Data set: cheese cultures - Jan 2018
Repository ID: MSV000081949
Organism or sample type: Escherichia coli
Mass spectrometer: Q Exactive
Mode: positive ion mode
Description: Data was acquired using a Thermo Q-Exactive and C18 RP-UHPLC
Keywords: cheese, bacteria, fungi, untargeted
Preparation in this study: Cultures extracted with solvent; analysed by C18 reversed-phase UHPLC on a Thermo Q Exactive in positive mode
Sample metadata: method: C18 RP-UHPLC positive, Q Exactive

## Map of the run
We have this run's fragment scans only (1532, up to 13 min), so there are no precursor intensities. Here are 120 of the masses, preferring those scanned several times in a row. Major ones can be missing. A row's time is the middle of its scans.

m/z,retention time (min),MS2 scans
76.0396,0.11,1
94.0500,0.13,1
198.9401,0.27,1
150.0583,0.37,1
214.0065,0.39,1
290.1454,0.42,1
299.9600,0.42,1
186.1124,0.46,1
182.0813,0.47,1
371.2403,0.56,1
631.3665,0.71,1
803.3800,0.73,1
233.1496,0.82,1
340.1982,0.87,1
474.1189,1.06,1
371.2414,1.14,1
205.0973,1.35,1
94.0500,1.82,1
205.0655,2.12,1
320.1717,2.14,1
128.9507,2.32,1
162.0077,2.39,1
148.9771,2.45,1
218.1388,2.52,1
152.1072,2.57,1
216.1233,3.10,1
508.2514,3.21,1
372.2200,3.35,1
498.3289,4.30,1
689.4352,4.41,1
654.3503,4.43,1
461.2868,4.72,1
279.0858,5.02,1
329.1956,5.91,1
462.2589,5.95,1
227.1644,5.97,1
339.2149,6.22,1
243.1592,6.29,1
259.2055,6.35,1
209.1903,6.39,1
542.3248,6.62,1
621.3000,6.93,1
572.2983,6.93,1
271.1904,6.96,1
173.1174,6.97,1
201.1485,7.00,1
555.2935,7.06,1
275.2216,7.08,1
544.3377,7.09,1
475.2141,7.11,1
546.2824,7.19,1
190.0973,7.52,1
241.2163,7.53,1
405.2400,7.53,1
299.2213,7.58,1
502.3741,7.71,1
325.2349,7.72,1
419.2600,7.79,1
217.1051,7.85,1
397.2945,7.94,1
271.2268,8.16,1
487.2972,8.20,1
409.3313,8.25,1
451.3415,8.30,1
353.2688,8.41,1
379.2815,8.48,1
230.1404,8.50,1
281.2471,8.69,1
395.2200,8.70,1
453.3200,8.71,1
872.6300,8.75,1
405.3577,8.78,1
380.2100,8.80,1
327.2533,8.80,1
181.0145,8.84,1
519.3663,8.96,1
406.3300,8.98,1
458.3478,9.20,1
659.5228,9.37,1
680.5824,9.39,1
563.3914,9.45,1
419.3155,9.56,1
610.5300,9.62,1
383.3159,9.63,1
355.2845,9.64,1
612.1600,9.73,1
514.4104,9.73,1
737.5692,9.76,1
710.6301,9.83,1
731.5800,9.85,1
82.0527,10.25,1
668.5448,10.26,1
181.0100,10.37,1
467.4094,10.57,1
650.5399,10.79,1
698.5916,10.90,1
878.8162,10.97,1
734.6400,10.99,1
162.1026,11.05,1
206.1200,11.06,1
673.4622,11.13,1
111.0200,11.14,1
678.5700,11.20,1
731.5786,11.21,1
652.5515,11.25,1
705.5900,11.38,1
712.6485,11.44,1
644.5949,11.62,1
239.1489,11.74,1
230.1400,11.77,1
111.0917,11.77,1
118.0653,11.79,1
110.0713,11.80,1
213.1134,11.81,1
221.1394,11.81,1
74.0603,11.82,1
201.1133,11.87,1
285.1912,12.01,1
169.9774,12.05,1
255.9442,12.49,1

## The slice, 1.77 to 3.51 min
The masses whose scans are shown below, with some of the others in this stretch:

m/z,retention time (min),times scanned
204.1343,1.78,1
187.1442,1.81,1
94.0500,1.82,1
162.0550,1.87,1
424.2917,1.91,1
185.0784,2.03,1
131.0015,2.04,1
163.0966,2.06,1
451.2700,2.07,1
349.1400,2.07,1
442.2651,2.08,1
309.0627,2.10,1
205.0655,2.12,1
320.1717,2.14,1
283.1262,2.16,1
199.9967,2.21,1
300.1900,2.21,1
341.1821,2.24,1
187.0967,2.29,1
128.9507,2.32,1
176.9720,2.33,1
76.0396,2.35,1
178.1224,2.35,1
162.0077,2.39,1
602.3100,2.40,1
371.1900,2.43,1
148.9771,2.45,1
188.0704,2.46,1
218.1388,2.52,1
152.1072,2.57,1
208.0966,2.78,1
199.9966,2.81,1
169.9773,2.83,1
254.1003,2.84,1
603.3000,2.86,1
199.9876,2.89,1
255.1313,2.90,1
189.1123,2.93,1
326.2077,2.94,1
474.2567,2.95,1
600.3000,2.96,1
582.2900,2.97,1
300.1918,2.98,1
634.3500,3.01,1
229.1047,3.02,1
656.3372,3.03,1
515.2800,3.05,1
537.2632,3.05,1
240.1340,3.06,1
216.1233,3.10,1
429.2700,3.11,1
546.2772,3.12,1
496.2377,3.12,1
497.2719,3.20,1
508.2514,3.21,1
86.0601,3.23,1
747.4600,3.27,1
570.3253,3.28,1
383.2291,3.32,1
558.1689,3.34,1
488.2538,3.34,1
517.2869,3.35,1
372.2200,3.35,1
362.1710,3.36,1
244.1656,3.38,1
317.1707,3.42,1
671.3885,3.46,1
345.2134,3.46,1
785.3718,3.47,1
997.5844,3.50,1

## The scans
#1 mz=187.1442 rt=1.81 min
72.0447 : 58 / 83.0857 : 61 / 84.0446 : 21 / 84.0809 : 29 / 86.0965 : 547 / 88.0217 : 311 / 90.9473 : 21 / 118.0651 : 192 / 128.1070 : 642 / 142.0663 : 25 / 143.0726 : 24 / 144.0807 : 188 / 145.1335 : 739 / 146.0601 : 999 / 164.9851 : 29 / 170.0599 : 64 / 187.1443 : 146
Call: Tentative composition C9H19N2O2+. The call may need more than this one scan.
Assigned peaks:
- 72.0447 C3H6NO+
- 83.0857 C6H11+
- 86.0965 C5H12N+
- 128.1070 C7H14NO+ (C2H5NO lost)
- 145.1335 C7H17N2O+ (C2H2O lost)
- 187.1443 C9H19N2O2+ (precursor)
Ranked candidates for C9H18N2O2 [M+H]+:
- N-(5-acetamidopentyl)acetamide, CC(=O)NCCCCCNC(C)=O 0.17
- other 0.83

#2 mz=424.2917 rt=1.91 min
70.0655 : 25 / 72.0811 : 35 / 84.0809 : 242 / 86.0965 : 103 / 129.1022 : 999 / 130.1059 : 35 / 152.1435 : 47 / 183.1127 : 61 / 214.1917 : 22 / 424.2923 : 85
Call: Tentative composition C21H38N5O4+.
Assigned peaks:
- 84.0809 C5H10N+
- 86.0965 C5H12N+
- 129.1022 C6H13N2O+
- 152.1435 C10H18N+
- 183.1127 C9H15N2O2+
- 424.2923 C21H38N5O4+ (precursor)

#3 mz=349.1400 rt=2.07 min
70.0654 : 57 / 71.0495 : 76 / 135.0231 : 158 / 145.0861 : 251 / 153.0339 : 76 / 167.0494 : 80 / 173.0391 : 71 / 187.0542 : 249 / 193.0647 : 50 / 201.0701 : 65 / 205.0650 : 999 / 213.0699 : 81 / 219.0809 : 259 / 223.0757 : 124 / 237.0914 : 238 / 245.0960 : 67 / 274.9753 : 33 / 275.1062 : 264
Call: Small ions: 145.0861 C7H13O3+, 71.0495 C4H7O+, 70.0654 C4H8N+.

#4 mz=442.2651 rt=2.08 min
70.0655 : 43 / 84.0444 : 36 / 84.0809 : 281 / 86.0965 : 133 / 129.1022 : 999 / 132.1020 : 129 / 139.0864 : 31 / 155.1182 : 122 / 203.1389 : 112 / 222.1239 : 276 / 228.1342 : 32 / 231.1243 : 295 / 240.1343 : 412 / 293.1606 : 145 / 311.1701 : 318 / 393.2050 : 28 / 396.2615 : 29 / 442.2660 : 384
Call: Ion C20H36N5O6+, likely [M+H]+ of C20H35N5O6; structure open.
Assigned peaks:
- 70.0655 C4H8N+
- 84.0809 C5H10N+
- 86.0965 C5H12N+
- 129.1022 C6H13N2O+
- 132.1020 C6H14NO2+
- 155.1182 C8H15N2O+
- 203.1389 C9H19N2O3+
- 222.1239 C11H16N3O2+
- 231.1243 C12H15N4O+
- 240.1343 C11H18N3O3+
- 293.1606 C14H21N4O3+
- 442.2660 C20H36N5O6+ (precursor)

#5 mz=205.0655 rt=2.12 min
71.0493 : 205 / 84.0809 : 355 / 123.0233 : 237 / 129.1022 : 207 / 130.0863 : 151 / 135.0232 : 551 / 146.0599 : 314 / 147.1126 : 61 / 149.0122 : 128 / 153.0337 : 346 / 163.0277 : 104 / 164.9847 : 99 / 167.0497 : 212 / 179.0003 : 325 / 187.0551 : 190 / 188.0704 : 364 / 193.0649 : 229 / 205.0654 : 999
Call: Neutral losses: H2O to 187.0551. Small ions: 130.0863 C6H12NO2+, 129.1022 C6H13N2O+, 84.0809 C5H10N+, 71.0493 C4H7O+. Commonly read as 84.0809 (lysine or pipecolate immonium), though other structures fit.

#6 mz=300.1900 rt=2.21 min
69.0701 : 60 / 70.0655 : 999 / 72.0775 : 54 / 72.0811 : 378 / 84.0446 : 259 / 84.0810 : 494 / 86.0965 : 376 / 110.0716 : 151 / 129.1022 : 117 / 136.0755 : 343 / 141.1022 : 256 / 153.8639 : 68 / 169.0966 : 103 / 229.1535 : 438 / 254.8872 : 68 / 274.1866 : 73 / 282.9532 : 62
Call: Ion C14H26N3O4+, likely [M+H]+ of C14H25N3O4; structure open.
Assigned peaks:
- 69.0701 C5H9+
- 70.0655 C4H8N+
- 72.0811 C4H10N+
- 84.0446 C4H6NO+
- 84.0810 C5H10N+
- 86.0965 C5H12N+
- 110.0716 C5H8N3+
- 129.1022 C6H13N2O+
- 136.0755 C8H10NO+
- 141.1022 C7H13N2O+
- 169.0966 C8H13N2O2+

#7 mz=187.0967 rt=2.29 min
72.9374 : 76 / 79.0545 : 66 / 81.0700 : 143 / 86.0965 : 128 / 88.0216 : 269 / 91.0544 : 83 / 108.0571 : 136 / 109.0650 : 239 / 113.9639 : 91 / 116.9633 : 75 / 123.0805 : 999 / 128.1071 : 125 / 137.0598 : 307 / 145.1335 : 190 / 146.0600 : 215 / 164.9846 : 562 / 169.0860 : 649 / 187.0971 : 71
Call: Neutral losses: H2O to 169.0860, CH2O2 + H2O to 123.0805. Small ions: 123.0805 C8H11O+, 109.0650 C7H9O+, 81.0700 C6H9+, 79.0545 C6H7+.

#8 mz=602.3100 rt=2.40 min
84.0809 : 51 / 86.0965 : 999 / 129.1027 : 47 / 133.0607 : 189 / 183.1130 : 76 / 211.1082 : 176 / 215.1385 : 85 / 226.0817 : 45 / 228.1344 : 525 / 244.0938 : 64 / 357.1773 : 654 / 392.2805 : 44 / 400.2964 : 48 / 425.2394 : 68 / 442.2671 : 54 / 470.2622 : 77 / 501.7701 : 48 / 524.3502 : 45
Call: Small ions: 86.0965 C5H12N+, 84.0809 C5H10N+. Commonly read as 86.0965 (leucine or isoleucine immonium), though other structures fit.

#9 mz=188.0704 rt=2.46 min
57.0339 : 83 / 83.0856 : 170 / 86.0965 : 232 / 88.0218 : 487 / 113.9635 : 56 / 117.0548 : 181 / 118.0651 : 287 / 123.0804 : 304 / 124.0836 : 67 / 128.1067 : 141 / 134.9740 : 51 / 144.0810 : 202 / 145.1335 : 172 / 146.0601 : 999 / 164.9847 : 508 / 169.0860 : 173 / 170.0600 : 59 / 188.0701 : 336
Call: Ion formula C11H10NO2+; adduct and structure open. Some main peaks are unassigned, so the spectrum may be mixed.

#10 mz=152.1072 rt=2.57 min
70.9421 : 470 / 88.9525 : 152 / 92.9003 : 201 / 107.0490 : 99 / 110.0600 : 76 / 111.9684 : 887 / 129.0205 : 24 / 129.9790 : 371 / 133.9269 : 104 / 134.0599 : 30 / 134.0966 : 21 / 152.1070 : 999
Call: Likely inorganic or metal-containing ion.

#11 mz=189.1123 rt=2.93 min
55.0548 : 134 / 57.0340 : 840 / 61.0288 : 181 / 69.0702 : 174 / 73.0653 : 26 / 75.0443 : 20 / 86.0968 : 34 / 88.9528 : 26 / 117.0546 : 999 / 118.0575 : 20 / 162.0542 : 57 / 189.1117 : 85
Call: Ion C9H17O4+, likely [M+H]+ of C9H16O4; structure open.
Assigned peaks:
- 55.0548 C4H7+
- 57.0340 C3H5O+
- 61.0288 C2H5O2+
- 69.0702 C5H9+
- 117.0546 C5H9O3+ (C4H8O lost)
- 189.1117 C9H17O4+ (precursor)
Ranked candidates for C9H16O4 [M+H]+:
- (2-ethyl-2-methyl-1,3-dioxolan-4-yl)methyl acetate, CCC1(C)OCC(COC(C)=O)O1 0.15
- (5,6-dimethyl-1,4-dioxan-2-yl)methyl acetate, CC(=O)OCC1COC(C)C(C)O1 0.03
- other 0.82

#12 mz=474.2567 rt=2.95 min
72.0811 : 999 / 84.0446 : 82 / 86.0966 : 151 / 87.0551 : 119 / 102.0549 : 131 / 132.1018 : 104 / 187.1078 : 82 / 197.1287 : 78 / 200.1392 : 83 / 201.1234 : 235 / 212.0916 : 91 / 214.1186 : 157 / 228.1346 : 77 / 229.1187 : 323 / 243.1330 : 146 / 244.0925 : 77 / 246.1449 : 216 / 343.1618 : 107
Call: Tentative composition C20H36N5O8+.
Assigned peaks:
- 72.0811 C4H10N+
- 84.0446 C4H6NO+
- 86.0966 C5H12N+
- 87.0551 C3H7N2O+
- 102.0549 C4H8NO2+
- 132.1018 C6H14NO2+
- 187.1078 C8H15N2O3+
- 197.1287 C10H17N2O2+
- 200.1392 C9H18N3O2+
- 201.1234 C9H17N2O3+
- 212.0916 C10H14NO4+
- 214.1186 C9H16N3O3+
- 228.1346 C10H18N3O3+
- 229.1187 C10H17N2O4+
- 244.0925 C9H14N3O5+
- 246.1449 C10H20N3O4+
- 343.1618 C14H23N4O6+

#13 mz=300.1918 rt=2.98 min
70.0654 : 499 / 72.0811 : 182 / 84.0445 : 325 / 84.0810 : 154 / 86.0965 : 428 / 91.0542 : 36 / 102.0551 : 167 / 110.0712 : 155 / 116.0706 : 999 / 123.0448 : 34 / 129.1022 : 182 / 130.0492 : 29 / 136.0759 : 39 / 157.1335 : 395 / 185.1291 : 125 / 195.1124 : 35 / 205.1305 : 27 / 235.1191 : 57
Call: Ion C14H26N3O4+, likely [M+H]+ of C14H25N3O4; structure open. Class: Carboxylic acids and derivatives.
Assigned peaks:
- 70.0654 C4H8N+
- 72.0811 C4H10N+
- 84.0445 C4H6NO+
- 84.0810 C5H10N+
- 86.0965 C5H12N+
- 102.0551 C4H8NO2+
- 110.0712 C5H8N3+
- 116.0706 C5H10NO2+
- 129.1022 C6H13N2O+
- 157.1335 C8H17N2O+
- 185.1291 C9H17N2O2+
Ranked candidates for C14H25N3O4 [M+H]+:
- Ala-Ile-Pro, CCC(C)C(NC(=O)C(C)N)C(=O)N1CCCC1C(=O)O 0.50
- Ala-Leu-Pro, CC(C)CC(NC(=O)C(C)N)C(=O)N1CCCC1C(=O)O 0.04
- Leu-Ala-Pro, CC(C)CC(N)C(=O)NC(C)C(=O)N1CCCC1C(=O)O 0.03
- other 0.43

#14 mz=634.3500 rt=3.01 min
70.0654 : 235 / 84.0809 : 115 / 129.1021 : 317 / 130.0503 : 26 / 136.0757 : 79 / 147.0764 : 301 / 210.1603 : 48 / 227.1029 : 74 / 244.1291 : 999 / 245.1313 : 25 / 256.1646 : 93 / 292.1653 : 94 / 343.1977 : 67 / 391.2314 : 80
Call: Small ions: 147.0764 C5H11N2O3+, 136.0757 C8H10NO+, 129.1021 C6H13N2O+, 84.0809 C5H10N+, 70.0654 C4H8N+. Commonly read as 70.0654 (proline immonium), though other structures fit.

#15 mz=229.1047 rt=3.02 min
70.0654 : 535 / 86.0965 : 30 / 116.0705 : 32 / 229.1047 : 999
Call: Small ions: 86.0965 C5H12N+, 70.0654 C4H8N+. Commonly read as 70.0654 (proline immonium), though other structures fit.

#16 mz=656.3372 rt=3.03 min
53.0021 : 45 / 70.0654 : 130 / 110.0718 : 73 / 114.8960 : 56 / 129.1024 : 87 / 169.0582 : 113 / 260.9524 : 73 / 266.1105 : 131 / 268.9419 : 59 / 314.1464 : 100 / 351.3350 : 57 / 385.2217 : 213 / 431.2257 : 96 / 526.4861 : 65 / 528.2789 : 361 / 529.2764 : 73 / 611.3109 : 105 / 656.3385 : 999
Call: Ion C30H47N7NaO8+, likely [M+Na]+ of C30H47N7O8; structure open. Another ion of the same compound would help confirm this.
Assigned peaks:
- 53.0021 C3HO+
- 70.0654 C4H8N+
- 110.0718 C5H8N3+
- 129.1024 C6H13N2O+
- 169.0582 C5H10N2NaO3+
- 656.3385 C30H47N7NaO8+ (precursor)

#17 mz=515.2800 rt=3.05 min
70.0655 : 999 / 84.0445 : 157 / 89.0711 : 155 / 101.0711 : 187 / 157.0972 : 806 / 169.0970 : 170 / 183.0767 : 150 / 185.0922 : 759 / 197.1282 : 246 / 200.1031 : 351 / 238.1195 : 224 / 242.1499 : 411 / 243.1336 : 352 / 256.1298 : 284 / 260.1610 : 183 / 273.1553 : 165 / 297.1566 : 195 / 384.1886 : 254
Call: Ion C22H39N6O8+, likely [M+H]+ of C22H38N6O8; structure open.
Assigned peaks:
- 70.0655 C4H8N+
- 84.0445 C4H6NO+
- 89.0711 C3H9N2O+
- 101.0711 C4H9N2O+
- 157.0972 C7H13N2O2+
- 169.0970 C8H13N2O2+
- 183.0767 C8H11N2O3+
- 185.0922 C8H13N2O3+
- 197.1282 C10H17N2O2+
- 200.1031 C8H14N3O3+
- 238.1195 C11H16N3O3+
- 242.1499 C11H20N3O3+
- 243.1336 C11H19N2O4+
- 256.1298 C11H18N3O4+
- 260.1610 C11H22N3O4+
- 273.1553 C11H21N4O4+
- 297.1566 C13H21N4O4+
- 384.1886 C16H26N5O6+

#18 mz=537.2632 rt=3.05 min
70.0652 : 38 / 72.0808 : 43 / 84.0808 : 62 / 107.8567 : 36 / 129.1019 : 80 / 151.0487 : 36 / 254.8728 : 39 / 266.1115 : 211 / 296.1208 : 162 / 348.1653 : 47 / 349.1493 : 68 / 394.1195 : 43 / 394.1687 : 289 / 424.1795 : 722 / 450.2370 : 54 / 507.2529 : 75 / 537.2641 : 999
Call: Comes out with scan 17, and the two masses fit one molecule, C22H38N6O8, as [M+H]+ there and [M+Na]+ here. So this ion is probably C22H38N6NaO8+.
Assigned peaks:
- 70.0652 C4H8N+
- 72.0808 C4H10N+
- 84.0808 C5H10N+
- 129.1019 C6H13N2O+
- 266.1115 C10H17N3NaO4+
- 349.1493 C14H22N4NaO5+
- 394.1687 C15H25N5NaO6+
- 424.1795 C16H27N5NaO7+
- 507.2529 C21H36N6NaO7+ (CH2O lost)
- 537.2641 C22H38N6NaO8+ (precursor)

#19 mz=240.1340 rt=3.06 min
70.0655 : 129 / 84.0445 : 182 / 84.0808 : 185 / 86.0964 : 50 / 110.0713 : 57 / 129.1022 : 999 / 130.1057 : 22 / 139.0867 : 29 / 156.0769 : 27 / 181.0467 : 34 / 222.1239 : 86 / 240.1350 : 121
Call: Ion formula C11H18N3O3+; adduct and structure open. Class: Carboxylic acids and derivatives.
Assigned peaks:
- 70.0655 C4H8N+
- 84.0445 C4H6NO+
- 84.0808 C5H10N+
- 86.0964 C5H12N+
- 110.0713 C5H8N3+
- 129.1022 C6H13N2O+
- 222.1239 C11H16N3O2+ (H2O lost)
- 240.1350 C11H18N3O3+ (precursor)

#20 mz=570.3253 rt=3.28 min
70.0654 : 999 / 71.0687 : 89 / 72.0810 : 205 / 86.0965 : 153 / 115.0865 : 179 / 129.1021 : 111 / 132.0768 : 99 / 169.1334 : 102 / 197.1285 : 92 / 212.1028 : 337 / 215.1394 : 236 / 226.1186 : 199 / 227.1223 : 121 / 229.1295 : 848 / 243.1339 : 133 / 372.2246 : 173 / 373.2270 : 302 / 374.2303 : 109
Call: Ion C25H44N7O8+, likely [M+H]+ of C25H43N7O8; structure open.
Assigned peaks:
- 70.0654 C4H8N+
- 72.0810 C4H10N+
- 86.0965 C5H12N+
- 115.0865 C5H11N2O+
- 129.1021 C6H13N2O+
- 132.0768 C4H10N3O2+
- 169.1334 C9H17N2O+
- 197.1285 C10H17N2O2+
- 212.1028 C9H14N3O3+
- 215.1394 C10H19N2O3+
- 226.1186 C10H16N3O3+
- 229.1295 C9H17N4O3+
- 243.1339 C11H19N2O4+
- 372.2246 C16H30N5O5+

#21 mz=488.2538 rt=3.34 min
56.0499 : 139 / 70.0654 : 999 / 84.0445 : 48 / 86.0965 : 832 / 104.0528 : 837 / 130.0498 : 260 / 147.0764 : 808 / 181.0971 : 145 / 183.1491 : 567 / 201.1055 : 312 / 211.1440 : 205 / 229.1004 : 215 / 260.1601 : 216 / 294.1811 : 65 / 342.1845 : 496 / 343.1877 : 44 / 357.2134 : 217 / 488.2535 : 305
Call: Ion C21H38N5O6S+, likely [M+H]+ of C21H37N5O6S; structure open.
Assigned peaks:
- 56.0499 C3H6N+
- 70.0654 C4H8N+
- 84.0445 C4H6NO+
- 86.0965 C5H12N+
- 104.0528 C4H10NS+
- 130.0498 C5H8NO3+
- 147.0764 C5H11N2O3+
- 181.0971 C9H13N2O2+
- 183.1491 C10H19N2O+
- 201.1055 C9H17N2OS+
- 211.1440 C11H19N2O2+
- 260.1601 C11H22N3O4+
- 294.1811 C15H24N3O3+
- 342.1845 C16H28N3O3S+
- 357.2134 C16H29N4O5+
- 488.2535 C21H38N5O6S+ (precursor)
Ranked candidates for C21H37N5O6S [M+H]+:
- CCC(C)C(NC(=O)C1CCCN1C(=O)C(N)CCSC)C(=O)NC(CCC(N)=O)C(=O)O (in silico) 0.09
- CSCCC(N)C(=O)N1CCCC1C(=O)NC(CC(C)C)C(=O)NC(CCC(N)=O)C(=O)O (in silico) 0.03
- other 0.88

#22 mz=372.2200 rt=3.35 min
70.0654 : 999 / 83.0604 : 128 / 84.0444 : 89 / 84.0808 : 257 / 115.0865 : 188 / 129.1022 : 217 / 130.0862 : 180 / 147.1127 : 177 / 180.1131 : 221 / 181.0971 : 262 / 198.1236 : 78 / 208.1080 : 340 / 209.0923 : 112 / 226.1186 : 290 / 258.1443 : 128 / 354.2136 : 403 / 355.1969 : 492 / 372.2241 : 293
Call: Small ions: 147.1127 C6H15N2O2+, 130.0862 C6H12NO2+, 129.1022 C6H13N2O+, 115.0865 C5H11N2O+, 84.0808 C5H10N+, 84.0444 C4H6NO+, 83.0604 C4H7N2+, 70.0654 C4H8N+. Commonly read as 84.0808 (lysine or pipecolate immonium), 70.0654 (proline immonium), though other structures fit.

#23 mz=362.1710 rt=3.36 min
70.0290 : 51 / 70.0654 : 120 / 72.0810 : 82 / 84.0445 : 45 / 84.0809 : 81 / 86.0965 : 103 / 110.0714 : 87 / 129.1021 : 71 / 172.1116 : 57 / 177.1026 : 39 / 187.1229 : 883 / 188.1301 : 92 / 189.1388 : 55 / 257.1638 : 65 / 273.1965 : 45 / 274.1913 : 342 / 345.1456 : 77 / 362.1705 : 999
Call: Tentative composition C18H24N3O5+.
Assigned peaks:
- 70.0290 C3H4NO+
- 70.0654 C4H8N+
- 72.0810 C4H10N+
- 84.0445 C4H6NO+
- 84.0809 C5H10N+
- 86.0965 C5H12N+
- 110.0714 C5H8N3+
- 129.1021 C6H13N2O+
- 172.1116 C12H14N+
- 177.1026 C10H13N2O+
- 187.1229 C12H15N2+
- 188.1301 C12H16N2+•
- 189.1388 C12H17N2+
- 274.1913 C16H24N3O+ (C2O4 lost)
- 345.1456 C18H21N2O5+ (NH3 lost)
- 362.1705 C18H24N3O5+ (precursor)

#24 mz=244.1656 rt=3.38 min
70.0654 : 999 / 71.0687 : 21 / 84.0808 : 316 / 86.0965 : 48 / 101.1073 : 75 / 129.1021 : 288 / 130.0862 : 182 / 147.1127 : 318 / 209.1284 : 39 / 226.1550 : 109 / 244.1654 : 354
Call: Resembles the [M+H]+ spectrum of a known compound (CCCC=CC(=O)NC(CCCCN)C(=O)O, m/z 243.1703); the precursor differs by +N -CH. That gives C11H21N3O3 ([M+H]+). Treat the relationship as a lead only.
Assigned peaks:
- 70.0654 C4H8N+
- 84.0808 C5H10N+
- 86.0965 C5H12N+
- 101.1073 C5H13N2+
- 129.1021 C6H13N2O+
- 130.0862 C6H12NO2+
- 147.1127 C6H15N2O2+ (C5H7NO lost)
- 226.1550 C11H20N3O2+ (H2O lost)
- 244.1654 C11H22N3O3+ (precursor)

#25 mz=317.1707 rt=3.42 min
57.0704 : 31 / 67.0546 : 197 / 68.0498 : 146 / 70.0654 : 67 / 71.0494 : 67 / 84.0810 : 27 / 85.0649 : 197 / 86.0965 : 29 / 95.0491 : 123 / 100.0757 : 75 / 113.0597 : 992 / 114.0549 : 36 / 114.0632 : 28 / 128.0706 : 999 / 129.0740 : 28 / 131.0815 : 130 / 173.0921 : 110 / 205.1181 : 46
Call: Ion C14H25N2O6+, likely [M+H]+ of C14H24N2O6; structure open. Class: Carboxylic acids and derivatives.
Assigned peaks:
- 67.0546 C5H7+
- 68.0498 C4H6N+
- 70.0654 C4H8N+
- 71.0494 C4H7O+
- 85.0649 C5H9O+
- 95.0491 C6H7O+
- 100.0757 C5H10NO+
- 113.0597 C6H9O2+
- 128.0706 C6H10NO2+
- 131.0815 C5H11N2O2+
- 173.0921 C7H13N2O3+
- 205.1181 C8H17N2O4+
Ranked candidates for C14H24N2O6 [M+H]+:
- COC(=O)C(CCCN(O)C(=O)C=C(C)CCO)NC(C)=O (in silico) 0.17
- CON(CCCC(NC(C)=O)C(=O)O)C(=O)C=C(C)CCO (in silico) 0.03
- other 0.80

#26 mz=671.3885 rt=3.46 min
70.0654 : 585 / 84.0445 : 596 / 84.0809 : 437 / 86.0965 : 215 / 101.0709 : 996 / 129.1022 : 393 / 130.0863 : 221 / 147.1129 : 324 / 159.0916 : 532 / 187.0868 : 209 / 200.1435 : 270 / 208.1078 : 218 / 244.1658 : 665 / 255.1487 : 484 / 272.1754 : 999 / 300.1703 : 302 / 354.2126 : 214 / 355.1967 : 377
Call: Ion C33H51N8O7+, likely [M+H]+ of C33H50N8O7; structure open.
Assigned peaks:
- 70.0654 C4H8N+
- 84.0445 C4H6NO+
- 84.0809 C5H10N+
- 86.0965 C5H12N+
- 101.0709 C4H9N2O+
- 129.1022 C6H13N2O+
- 130.0863 C6H12NO2+
- 147.1129 C6H15N2O2+
- 159.0916 C10H11N2+
- 187.0868 C11H11N2O+
- 200.1435 C14H18N+
- 208.1078 C10H14N3O2+
- 244.1658 C11H22N3O3+
- 255.1487 C16H19N2O+
- 272.1754 C16H22N3O+
- 300.1703 C17H22N3O2+

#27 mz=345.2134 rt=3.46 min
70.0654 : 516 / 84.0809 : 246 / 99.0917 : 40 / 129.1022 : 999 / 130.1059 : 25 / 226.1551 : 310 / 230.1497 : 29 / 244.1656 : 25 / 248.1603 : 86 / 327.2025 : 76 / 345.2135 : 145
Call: Ion C15H29N4O5+, likely [M+H]+ of C15H28N4O5; structure open. Class: Polypeptides.
Assigned peaks:
- 70.0654 C4H8N+
- 84.0809 C5H10N+
- 129.1022 C6H13N2O+
- 226.1551 C11H20N3O2+
- 248.1603 C10H22N3O4+ (C5H7NO lost)
- 327.2025 C15H27N4O4+ (H2O lost)
- 345.2135 C15H29N4O5+ (precursor)
Ranked candidates for C15H28N4O5 [M+H]+:
- Pro-Lys-Thr, CC(O)C(NC(=O)C(CCCCN)NC(=O)C1CCCN1)C(=O)O 0.46
- other 0.54

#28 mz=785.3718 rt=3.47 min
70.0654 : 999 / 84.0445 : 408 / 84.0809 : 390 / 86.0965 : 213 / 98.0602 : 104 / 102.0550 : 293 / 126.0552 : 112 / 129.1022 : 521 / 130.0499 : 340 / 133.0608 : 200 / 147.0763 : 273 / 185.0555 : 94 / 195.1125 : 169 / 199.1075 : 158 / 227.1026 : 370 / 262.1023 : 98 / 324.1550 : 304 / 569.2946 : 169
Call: Ion C33H53N8O14+, likely [M+H]+ of C33H52N8O14; structure open. A better scan would help confirm this.
Assigned peaks:
- 70.0654 C4H8N+
- 84.0445 C4H6NO+
- 84.0809 C5H10N+
- 86.0965 C5H12N+
- 98.0602 C5H8NO+
- 102.0550 C4H8NO2+
- 126.0552 C6H8NO2+
- 129.1022 C6H13N2O+
- 130.0499 C5H8NO3+
- 133.0608 C4H9N2O3+
- 147.0763 C5H11N2O3+
- 185.0555 C7H9N2O4+
- 195.1125 C10H15N2O2+
- 199.1075 C9H15N2O3+
- 227.1026 C10H15N2O4+
- 324.1550 C15H22N3O5+
Ranked candidates for C33H52N8O14 [M+H]+:
- CC(C)CC(NC(=O)C(CCC(=O)O)NC(=O)C1CCCN1C(=O)C1CCCN1C(=O)C(CO)NC(=O)C(N)CCC(=O)O)C(=O)NC(CC(N)=O)C(=O)O (in silico) 0.07
- CCC(C)C(NC(=O)C(CCC(=O)O)NC(=O)C1CCCN1C(=O)C1CCCN1C(=O)C(CO)NC(=O)C(N)CCC(=O)O)C(=O)NC(CC(N)=O)C(=O)O (in silico) 0.03
- other 0.90

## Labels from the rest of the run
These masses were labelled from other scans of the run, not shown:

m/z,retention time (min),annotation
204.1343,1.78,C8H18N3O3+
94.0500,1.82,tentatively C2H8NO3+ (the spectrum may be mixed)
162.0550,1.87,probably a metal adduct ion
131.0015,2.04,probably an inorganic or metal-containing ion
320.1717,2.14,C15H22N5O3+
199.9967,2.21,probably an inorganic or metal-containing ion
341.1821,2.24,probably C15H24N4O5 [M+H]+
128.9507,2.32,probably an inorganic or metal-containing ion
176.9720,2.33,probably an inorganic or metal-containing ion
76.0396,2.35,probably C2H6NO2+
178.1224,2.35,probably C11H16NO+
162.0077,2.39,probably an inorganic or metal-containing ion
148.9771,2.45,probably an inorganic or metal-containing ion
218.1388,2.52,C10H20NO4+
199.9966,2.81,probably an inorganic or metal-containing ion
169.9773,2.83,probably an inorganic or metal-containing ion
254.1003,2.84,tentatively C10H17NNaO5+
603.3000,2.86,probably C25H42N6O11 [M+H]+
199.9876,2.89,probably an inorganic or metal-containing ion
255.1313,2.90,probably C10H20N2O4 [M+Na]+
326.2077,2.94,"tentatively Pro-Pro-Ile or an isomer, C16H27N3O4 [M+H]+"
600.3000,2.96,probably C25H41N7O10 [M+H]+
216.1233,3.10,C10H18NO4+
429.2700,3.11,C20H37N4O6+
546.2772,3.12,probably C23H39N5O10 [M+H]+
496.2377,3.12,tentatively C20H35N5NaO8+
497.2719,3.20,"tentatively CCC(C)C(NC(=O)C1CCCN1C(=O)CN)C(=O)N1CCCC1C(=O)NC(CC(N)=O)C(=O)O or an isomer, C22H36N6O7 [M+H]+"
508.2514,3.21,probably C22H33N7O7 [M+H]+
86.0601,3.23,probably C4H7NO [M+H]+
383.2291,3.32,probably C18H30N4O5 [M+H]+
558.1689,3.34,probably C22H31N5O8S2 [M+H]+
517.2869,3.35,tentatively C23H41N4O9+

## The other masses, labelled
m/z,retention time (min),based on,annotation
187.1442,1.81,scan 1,tentatively C9H19N2O2+
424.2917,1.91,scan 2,tentatively C21H38N5O4+
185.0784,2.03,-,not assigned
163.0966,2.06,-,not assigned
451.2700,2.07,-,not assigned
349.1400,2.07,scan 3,not assigned
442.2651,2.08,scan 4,probably C20H35N5O6 [M+H]+
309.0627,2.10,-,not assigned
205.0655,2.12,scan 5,not assigned
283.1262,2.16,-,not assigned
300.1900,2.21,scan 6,probably C14H25N3O4 [M+H]+
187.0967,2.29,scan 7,not assigned
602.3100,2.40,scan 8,not assigned
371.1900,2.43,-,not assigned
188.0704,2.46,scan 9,probably C11H10NO2+ (the spectrum may be mixed)
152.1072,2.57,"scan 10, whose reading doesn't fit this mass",not assigned
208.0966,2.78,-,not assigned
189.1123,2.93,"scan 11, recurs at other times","probably C9H16O4 [M+H]+ (perhaps background, or a peak's tail)"
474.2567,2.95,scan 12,tentatively C20H36N5O8+
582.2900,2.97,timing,probably [M+H-H2O]+ of the molecule that gives 600.3000 (C25H41N7O10)
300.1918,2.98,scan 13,probably C14H25N3O4 [M+H]+
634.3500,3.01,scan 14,not assigned
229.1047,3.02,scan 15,not assigned
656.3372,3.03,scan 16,probably C30H47N7O8 [M+Na]+
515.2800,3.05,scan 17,probably C22H38N6O8 [M+H]+
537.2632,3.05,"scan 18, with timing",probably [M+Na]+ of the molecule that gives 515.2800 (C22H38N6O8)
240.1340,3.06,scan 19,C11H18N3O3+
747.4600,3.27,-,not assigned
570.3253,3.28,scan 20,probably C25H43N7O8 [M+H]+
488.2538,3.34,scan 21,probably C21H37N5O6S [M+H]+
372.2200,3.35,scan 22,not assigned
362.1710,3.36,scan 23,tentatively C18H24N3O5+
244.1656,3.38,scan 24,probably C11H21N3O3 [M+H]+
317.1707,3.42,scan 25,probably C14H24N2O6 [M+H]+
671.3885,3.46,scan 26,probably C33H50N8O7 [M+H]+
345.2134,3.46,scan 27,probably C15H28N4O5 [M+H]+
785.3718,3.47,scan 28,probably C33H52N8O14 [M+H]+
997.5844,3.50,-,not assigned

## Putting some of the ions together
- At 2.96 min, 2 masses probably come from one molecule, C25H41N7O10: 600.3000 [M+H]+ and 582.2900 [M+H-H2O]+.
- At 3.05 min, 2 masses probably come from one molecule, C22H38N6O8: 515.2800 [M+H]+ and 537.2632 [M+Na]+.